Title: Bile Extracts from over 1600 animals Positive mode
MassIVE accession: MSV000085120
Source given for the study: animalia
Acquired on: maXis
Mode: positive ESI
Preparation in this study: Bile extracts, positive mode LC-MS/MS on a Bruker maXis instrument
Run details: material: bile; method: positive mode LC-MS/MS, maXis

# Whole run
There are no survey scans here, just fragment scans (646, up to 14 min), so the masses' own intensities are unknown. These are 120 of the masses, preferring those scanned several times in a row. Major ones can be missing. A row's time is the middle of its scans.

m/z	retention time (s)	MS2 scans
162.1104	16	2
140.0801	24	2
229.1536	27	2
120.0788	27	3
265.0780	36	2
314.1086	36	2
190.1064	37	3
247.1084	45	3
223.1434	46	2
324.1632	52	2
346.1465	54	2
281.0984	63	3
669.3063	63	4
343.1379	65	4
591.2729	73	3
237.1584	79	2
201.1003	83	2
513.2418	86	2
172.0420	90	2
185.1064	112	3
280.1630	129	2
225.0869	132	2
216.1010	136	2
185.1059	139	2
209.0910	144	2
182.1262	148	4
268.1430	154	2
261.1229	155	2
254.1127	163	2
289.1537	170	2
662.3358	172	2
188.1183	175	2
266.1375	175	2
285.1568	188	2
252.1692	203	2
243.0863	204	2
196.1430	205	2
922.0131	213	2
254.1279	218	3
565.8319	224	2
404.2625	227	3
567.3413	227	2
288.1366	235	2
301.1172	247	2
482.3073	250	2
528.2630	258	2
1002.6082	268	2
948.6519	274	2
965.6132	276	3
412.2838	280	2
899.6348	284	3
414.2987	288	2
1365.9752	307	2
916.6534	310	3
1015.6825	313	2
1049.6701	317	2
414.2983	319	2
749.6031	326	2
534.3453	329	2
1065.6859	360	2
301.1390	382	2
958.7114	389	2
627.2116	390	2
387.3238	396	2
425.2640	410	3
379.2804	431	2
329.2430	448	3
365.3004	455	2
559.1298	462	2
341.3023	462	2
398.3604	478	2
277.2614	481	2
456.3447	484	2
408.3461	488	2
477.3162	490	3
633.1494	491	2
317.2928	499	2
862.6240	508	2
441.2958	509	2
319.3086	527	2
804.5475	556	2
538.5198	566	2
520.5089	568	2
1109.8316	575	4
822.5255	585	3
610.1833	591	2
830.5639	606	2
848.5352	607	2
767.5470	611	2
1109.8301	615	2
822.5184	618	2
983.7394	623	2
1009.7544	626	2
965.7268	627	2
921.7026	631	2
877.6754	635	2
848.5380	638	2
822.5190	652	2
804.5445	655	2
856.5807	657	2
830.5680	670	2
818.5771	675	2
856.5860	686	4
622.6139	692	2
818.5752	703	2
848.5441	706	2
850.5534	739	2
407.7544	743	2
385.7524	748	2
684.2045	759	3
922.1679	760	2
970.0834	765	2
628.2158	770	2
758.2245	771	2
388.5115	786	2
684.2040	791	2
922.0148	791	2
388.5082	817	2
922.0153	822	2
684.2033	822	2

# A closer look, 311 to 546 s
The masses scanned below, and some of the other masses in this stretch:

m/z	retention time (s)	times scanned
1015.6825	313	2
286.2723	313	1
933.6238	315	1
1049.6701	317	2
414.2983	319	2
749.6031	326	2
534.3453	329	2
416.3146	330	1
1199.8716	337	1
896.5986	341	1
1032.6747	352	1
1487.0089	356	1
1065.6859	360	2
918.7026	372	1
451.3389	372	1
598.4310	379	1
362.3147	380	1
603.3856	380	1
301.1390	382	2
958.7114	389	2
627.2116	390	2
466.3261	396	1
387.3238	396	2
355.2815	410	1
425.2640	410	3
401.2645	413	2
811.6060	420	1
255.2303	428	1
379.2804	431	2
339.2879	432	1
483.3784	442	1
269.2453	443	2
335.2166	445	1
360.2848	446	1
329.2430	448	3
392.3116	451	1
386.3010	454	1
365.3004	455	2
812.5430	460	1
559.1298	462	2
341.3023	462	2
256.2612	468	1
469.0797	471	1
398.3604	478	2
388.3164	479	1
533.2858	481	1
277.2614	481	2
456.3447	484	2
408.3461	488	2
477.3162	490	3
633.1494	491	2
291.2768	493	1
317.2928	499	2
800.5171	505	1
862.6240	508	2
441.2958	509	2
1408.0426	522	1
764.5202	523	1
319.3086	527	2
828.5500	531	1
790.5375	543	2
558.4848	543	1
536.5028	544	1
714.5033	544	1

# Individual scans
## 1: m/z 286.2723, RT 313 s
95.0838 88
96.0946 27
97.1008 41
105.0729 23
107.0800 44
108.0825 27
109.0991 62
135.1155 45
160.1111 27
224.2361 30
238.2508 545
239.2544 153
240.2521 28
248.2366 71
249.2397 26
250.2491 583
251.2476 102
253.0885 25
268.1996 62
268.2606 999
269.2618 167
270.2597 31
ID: Ion C17H36NO2+, likely [M+H]+ of C17H35NO2; structure open. Estimated probability 0.95.
Peak assignments:
- 95.0838: C7H11+
- 97.1008: C7H13+ (loss of C10H23NO2)
- 109.0991: C8H13+
- 135.1155: C10H15+
- 238.2508: C16H32N+ (loss of CH4O2)
- 250.2491: C17H32N+ (loss of 2 H2O)
- 268.2606: C17H34NO+ (loss of H2O)

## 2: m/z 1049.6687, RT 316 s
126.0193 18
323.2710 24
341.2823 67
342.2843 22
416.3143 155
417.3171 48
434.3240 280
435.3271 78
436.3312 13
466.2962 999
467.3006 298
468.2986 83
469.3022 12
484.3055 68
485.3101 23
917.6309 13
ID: Tentative composition C58H97O16+. Another ion of the same compound would help confirm this.

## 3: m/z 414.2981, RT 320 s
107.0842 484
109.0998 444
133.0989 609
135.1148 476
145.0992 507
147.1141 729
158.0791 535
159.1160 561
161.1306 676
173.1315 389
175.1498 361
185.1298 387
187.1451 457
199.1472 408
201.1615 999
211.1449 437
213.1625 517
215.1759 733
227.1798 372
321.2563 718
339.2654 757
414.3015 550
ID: Tentatively Glycoursodeoxycholic acid, CC(CCC(=O)NCC(=O)O)C1CCC2C3C(O)CC4CC(O)CCC4(C)C3CCC12C (C26H43NO5, [M+H-2H2O]+). Estimated probability 0.67. Likely class: Steroids and steroid derivatives.
Peak assignments:
- 107.0842: C8H11+
- 109.0998: C8H13+
- 133.0989: C10H13+
- 135.1148: C10H15+
- 145.0992: C11H13+
- 158.0791: C7H12NO3+
- 159.1160: C12H15+
- 161.1306: C12H17+
- 173.1315: C13H17+
- 185.1298: C14H17+
- 199.1472: C15H19+
- 201.1615: C15H21+
- 211.1449: C16H19+
- 213.1625: C16H21+
- 227.1798: C17H23+ (loss of C9H17NO3)
- 321.2563: C24H33+ (loss of C2H7NO3)
- 339.2654: C24H35O+ (loss of C2H5NO2)
- 414.3015: precursor
Structure candidates for C26H43NO5 [M+H-2H2O]+, most likely first:
- 67% Glycoursodeoxycholic acid, CC(CCC(=O)NCC(=O)O)C1CCC2C3C(O)CC4CC(O)CCC4(C)C3CCC12C
- 5% Glycohyodeoxycholic acid, CC(CCC(=O)NCC(=O)O)C1CCC2C3CC(O)C4CC(O)CCC4(C)C3CCC12C
- 5% glycodeoxycholic acid, CC(CCC(=O)NCC(=O)O)C1CCC2C3CCC4CC(O)CCC4(C)C3CC(O)C12C
- 23% other

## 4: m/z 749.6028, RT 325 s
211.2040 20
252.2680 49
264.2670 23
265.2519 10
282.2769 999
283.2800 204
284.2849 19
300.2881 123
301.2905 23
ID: Tentative composition C44H81N2O7+. Another ion of the same compound would help confirm this. Estimated probability 0.53.
Peak assignments:
- 252.2680: C17H34N+
- 282.2769: C18H36NO+
- 300.2881: C18H38NO2+

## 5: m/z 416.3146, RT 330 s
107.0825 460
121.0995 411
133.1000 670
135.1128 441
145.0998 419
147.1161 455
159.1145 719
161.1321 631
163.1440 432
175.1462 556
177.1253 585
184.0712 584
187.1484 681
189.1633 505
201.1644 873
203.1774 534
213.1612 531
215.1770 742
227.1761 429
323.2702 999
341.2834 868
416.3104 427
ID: Precursor ion composition C26H42NO3+; no structure assigned.
Peak assignments:
- 121.0995: C9H13+
- 133.1000: C10H13+
- 145.0998: C11H13+
- 147.1161: C11H15+
- 159.1145: C12H15+
- 161.1321: C12H17+
- 175.1462: C13H19+
- 177.1253: C12H17O+
- 187.1484: C14H19+
- 189.1633: C14H21+
- 201.1644: C15H21+
- 203.1774: C15H23+
- 213.1612: C16H21+
- 215.1770: C16H23+
- 227.1761: C17H23+ (loss of C9H19NO3)
- 323.2702: C24H35+ (loss of C2H7NO3)
- 341.2834: C24H37O+ (loss of C2H5NO2)
- 416.3104: precursor

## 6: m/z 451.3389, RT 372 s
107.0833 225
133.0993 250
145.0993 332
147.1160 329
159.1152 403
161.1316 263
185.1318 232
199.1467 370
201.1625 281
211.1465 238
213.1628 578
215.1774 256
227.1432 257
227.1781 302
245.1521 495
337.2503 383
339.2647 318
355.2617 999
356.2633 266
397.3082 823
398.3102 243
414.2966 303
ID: Ion C27H47O5+, likely [M+H]+ of C27H46O5; structure open. Estimated probability 0.84. Likely class: Steroids and steroid derivatives.
Peak assignments:
- 133.0993: C10H13+
- 145.0993: C11H13+
- 147.1160: C11H15+
- 159.1152: C12H15+
- 161.1316: C12H17+
- 185.1318: C14H17+
- 199.1467: C15H19+
- 201.1625: C15H21+
- 211.1465: C16H19+
- 213.1628: C16H21+
- 215.1774: C16H23+
- 227.1432: C16H19O+
- 227.1781: C17H23+
- 245.1521: C16H21O2+
- 337.2503: C24H33O+
- 339.2647: C24H35O+
- 355.2617: C24H35O2+
- 397.3082: C27H41O2+ (loss of 3 H2O)
Structure candidates for C27H46O5 [M+H]+, most likely first:
- 45% CC(C)OC(=O)CCC(C)C1CCC2C3C(O)CC4CC(O)CCC4(C)C3CC(O)C12C
- 6% CCCC1C(O)C2C(CC(O)C3(C)C(C(C)CCC(=O)O)CCC23)C2(C)CCC(O)CC12
- 4% CCCOC(=O)CCC(C)C1CCC2C3C(O)CC4CC(O)CCC4(C)C3CC(O)C12C
- 45% other

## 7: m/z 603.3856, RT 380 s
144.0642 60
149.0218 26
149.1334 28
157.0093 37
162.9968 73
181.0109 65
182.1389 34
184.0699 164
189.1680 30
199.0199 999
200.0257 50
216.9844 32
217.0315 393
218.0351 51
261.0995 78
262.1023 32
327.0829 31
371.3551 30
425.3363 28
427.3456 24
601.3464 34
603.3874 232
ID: Ion C33H56NaO8+, likely [M+Na]+ of C33H56O8; structure open. Estimated probability 0.94. Likely class: Steroids and steroid derivatives.
Peak assignments:
- 199.0199: C6H8NaO6+
- 603.3874: precursor

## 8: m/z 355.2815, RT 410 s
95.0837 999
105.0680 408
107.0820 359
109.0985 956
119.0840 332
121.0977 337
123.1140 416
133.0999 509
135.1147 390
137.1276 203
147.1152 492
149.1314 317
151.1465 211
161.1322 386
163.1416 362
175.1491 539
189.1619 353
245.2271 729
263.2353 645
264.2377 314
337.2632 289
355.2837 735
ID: Ion C21H39O4+, likely [M+H]+ of C21H38O4; structure open. Estimated probability 0.97. Likely class: Fatty Acyls.
Peak assignments:
- 95.0837: C7H11+
- 105.0680: C8H9+
- 119.0840: C9H11+
- 133.0999: C10H13+
- 135.1147: C10H15+
- 147.1152: C11H15+
- 149.1314: C11H17+
- 151.1465: C11H19+
- 161.1322: C12H17+
- 189.1619: C14H21+
- 245.2271: C18H29+
- 263.2353: C18H31O+ (loss of C3H8O3)
- 355.2837: precursor

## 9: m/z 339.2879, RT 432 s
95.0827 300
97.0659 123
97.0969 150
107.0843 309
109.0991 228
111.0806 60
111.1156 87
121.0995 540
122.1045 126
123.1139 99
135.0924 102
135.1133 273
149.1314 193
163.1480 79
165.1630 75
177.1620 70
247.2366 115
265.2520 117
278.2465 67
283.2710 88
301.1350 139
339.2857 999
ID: Composition C21H39O3+; not identified further. Estimated probability 1.00.
Peak assignments:
- 107.0843: C8H11+
- 109.0991: C8H13+
- 111.0806: C7H11O+
- 111.1156: C8H15+
- 121.0995: C9H13+
- 149.1314: C11H17+ (loss of C10H22O3)
- 163.1480: C12H19+ (loss of C9H20O3)
- 165.1630: C12H21+ (loss of C9H18O3)
- 177.1620: C13H21+ (loss of C8H18O3)
- 265.2520: C18H33O+ (loss of C3H6O2)
- 339.2857: precursor
Structure candidates for C21H38O3 [M+H]+, most likely first:
- 7% Glycidyl oleate, CCCCCCCCC=CCCCCCCCC(=O)OCC1CO1
- 93% other

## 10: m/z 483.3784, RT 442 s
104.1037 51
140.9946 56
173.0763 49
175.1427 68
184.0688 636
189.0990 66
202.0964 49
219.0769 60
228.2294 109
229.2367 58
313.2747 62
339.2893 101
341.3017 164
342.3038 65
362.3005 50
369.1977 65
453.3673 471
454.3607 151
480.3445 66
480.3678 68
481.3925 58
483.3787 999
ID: Mass differences fit CH2O to 453.3673.

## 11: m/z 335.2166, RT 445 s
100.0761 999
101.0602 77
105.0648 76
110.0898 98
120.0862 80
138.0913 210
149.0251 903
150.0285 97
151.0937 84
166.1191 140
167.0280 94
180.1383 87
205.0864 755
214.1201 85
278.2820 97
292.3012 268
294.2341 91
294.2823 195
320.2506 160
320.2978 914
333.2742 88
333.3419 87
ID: Small ions: 101.0602 C5H9O2+, 100.0761 C5H10NO+.

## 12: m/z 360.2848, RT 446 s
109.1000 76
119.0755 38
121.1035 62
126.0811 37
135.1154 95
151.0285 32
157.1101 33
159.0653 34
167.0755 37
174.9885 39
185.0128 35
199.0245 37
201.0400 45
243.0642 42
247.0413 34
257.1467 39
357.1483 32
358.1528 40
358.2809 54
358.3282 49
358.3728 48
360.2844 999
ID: Tentative composition C21H39NNaO2+. Another ion of the same compound would help confirm this.

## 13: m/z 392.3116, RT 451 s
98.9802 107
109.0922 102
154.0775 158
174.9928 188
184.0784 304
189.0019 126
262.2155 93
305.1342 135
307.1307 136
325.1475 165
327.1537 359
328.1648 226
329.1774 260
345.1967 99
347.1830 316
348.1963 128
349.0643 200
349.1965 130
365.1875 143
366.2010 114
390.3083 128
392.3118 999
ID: Tentative composition C22H43NNaO3+. Another ion of the same compound would help confirm this. Some main peaks are unassigned, so the spectrum may be mixed.

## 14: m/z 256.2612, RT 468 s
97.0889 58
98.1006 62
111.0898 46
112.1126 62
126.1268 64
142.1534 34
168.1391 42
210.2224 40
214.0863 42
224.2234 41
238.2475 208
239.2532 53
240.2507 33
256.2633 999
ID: Tentative composition C16H34NO+.

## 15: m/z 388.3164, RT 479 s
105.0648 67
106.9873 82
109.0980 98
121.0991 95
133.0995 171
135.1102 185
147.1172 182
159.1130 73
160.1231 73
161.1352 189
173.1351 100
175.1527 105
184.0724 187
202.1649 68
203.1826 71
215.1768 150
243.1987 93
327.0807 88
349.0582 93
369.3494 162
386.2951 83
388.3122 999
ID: No confident match or formula.

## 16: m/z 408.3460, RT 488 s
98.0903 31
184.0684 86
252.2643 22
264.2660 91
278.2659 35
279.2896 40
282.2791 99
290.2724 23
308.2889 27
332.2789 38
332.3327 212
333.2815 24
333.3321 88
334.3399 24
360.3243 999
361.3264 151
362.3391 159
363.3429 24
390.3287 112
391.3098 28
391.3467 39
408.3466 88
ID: Mass differences fit CH2O2 to 362.3391. Candidate ion formulas, none certain: C25H46NO3+ 0.67. The first would be C25H45NO3 as [M+H]+. Assuming C25H46NO3+: fragments: 362.3391 C24H44NO+, 360.3243 C24H42NO+, 282.2791 C18H36NO+, 264.2660 C18H34N+.

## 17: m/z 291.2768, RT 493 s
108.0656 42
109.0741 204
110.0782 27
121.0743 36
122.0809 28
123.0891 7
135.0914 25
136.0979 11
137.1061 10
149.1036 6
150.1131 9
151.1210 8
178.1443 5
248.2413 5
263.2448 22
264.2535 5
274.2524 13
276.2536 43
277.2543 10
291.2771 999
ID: Composition C19H35N2+; not identified further. Estimated probability 0.99.
Peak assignments:
- 109.0741: C6H9N2+ (loss of C13H26)
- 121.0743: C7H9N2+ (loss of C12H26)
- 135.0914: C8H11N2+ (loss of C11H24)
- 137.1061: C8H13N2+ (loss of C11H22)
- 263.2448: C17H31N2+ (loss of C2H4)
- 274.2524: C19H32N+ (loss of NH3)
- 291.2771: precursor

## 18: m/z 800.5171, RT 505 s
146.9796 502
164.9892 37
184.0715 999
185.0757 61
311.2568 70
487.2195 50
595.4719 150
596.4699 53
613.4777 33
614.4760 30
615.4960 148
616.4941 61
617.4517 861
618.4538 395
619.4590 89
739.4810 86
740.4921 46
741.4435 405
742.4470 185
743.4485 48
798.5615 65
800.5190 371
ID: Composition C44H76NNaO8P+; not identified further. Estimated probability 0.98. Likely class: Glycerophospholipids.
Peak assignments:
- 146.9796: C2H5NaO4P+
- 311.2568: C19H35O3+
- 487.2195: C25H37NaO6P+
- 595.4719: C39H63O4+
- 596.4699: C33H68NNaO4P+
- 740.4921: C42H72NNaO6P+ (loss of C2H4O2)
- 741.4435: C41H67NaO8P+ (loss of C3H9N)
- 800.5190: precursor

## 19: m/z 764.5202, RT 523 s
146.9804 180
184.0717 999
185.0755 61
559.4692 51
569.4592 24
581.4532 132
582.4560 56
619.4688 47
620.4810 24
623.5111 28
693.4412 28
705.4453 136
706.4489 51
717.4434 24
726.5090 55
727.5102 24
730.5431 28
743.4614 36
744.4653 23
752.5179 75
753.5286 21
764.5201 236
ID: Tentative composition C43H75NO8P+. This scan alone may not settle the call. Estimated probability 0.58.
Peak assignments:
- 184.0717: C5H15NO4P+
- 559.4692: C36H63O4+
- 705.4453: C40H66O8P+ (loss of C3H9N)
- 726.5090: C40H73NO8P+ (loss of C3H2)
- 764.5201: precursor

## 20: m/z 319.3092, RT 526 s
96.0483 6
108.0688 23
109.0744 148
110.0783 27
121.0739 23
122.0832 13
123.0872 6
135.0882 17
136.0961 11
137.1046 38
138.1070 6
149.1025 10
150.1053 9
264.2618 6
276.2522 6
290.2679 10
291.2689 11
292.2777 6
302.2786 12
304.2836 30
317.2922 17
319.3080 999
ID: Tentative composition C21H39N2+. This scan alone may not settle the call. Estimated probability 0.73.
Peak assignments:
- 109.0744: C6H9N2+
- 121.0739: C7H9N2+ (loss of C14H30)
- 319.3080: precursor

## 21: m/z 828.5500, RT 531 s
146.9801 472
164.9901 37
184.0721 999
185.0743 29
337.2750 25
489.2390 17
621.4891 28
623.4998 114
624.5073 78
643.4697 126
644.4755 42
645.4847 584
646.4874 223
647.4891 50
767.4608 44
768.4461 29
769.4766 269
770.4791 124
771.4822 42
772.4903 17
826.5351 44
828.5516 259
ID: Tentative composition C46H80NNaO8P+. Estimated probability 0.89. Likely class: Glycerophospholipids.
Peak assignments:
- 146.9801: C2H5NaO4P+
- 769.4766: C43H71NaO8P+ (loss of C3H9N)
- 828.5516: precursor

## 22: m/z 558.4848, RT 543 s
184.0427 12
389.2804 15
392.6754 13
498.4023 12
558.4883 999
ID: Tentative composition C36H64NO3+. This scan alone may not settle the call.

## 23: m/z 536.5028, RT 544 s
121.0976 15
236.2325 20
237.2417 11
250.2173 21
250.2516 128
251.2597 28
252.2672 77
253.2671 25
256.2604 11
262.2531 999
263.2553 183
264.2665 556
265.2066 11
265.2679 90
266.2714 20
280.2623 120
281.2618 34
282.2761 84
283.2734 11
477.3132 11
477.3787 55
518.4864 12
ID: [M+H]+ of Cer 34:2;O2, C34H65NO3 (rule-based lipid annotation).
Peak assignments:
- 250.2516: C17H32N+
- 252.2672: C17H34N+
- 262.2531: C18H32N+
- 264.2665: C18H34N+
- 280.2623: C18H34NO+
- 282.2761: C18H36NO+

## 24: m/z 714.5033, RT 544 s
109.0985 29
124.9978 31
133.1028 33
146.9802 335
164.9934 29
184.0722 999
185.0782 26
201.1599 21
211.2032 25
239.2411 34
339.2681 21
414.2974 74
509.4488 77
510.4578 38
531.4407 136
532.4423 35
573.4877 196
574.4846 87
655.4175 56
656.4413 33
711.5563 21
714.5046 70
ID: Tentative composition C39H73NO8P+. Estimated probability 0.76. Likely class: Glycerophospholipids.
Peak assignments:
- 184.0722: C5H15NO4P+
- 414.2974: C19H45NO6P+
- 573.4877: C37H65O4+ (loss of C2H8NO4P)
- 714.5046: precursor

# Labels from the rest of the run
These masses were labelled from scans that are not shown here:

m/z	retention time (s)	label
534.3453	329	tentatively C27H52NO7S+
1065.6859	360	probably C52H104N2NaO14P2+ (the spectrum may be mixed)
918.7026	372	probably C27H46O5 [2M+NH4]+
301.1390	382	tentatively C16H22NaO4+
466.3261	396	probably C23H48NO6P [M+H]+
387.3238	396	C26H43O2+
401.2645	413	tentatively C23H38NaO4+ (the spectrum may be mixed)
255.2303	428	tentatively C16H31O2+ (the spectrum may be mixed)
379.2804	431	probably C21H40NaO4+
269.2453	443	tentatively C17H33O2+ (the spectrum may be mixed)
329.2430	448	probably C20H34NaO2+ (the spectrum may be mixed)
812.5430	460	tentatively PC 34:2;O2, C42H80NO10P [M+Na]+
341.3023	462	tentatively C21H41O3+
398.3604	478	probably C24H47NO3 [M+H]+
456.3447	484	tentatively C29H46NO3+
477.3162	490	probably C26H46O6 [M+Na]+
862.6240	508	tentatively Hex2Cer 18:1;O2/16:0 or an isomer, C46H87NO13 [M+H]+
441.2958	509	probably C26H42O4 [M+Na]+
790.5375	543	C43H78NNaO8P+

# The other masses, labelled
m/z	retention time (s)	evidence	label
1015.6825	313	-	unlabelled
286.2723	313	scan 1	probably C17H35NO2 [M+H]+
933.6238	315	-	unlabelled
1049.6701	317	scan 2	tentatively C58H97O16+
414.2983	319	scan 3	tentatively Glycoursodeoxycholic acid, C26H43NO5 [M+H-2H2O]+
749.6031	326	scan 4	tentatively C44H81N2O7+
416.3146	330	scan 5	C26H42NO3+
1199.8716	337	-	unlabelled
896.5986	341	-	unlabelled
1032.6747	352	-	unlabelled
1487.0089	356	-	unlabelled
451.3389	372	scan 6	probably C27H46O5 [M+H]+
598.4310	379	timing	probably [M+NH4]+ of the molecule that gives 603.3856 (C33H56O8)
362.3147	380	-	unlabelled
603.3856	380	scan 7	probably C33H56O8 [M+Na]+
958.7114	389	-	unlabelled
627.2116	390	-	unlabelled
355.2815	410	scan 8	probably C21H38O4 [M+H]+
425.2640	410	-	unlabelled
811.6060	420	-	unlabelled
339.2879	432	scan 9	C21H39O3+
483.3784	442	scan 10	unlabelled
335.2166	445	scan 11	unlabelled
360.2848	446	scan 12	tentatively C21H39NNaO2+
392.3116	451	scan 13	tentatively C22H43NNaO3+ (the spectrum may be mixed)
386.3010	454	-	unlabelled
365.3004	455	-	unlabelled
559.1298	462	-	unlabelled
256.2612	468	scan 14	tentatively C16H34NO+
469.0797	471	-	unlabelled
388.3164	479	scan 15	unlabelled
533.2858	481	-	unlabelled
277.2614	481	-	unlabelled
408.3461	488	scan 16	unlabelled
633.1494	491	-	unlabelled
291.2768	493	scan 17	C19H35N2+
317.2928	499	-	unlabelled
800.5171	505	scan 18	C44H76NNaO8P+
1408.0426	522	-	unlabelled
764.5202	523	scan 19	tentatively C43H75NO8P+
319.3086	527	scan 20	tentatively C21H39N2+
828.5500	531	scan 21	tentatively C46H80NNaO8P+
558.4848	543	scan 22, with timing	tentatively C36H64NO3+, though it may just be [M+Na]+ of the molecule that gives 536.5028 (Cer 34:2;O2)
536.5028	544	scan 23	Cer 34:2;O2, C34H65NO3 [M+H]+
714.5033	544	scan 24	tentatively C39H73NO8P+

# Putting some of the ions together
- At 380 s, 2 masses probably come from one molecule, C33H56O8: 603.3856 [M+Na]+ and 598.4310 [M+NH4]+.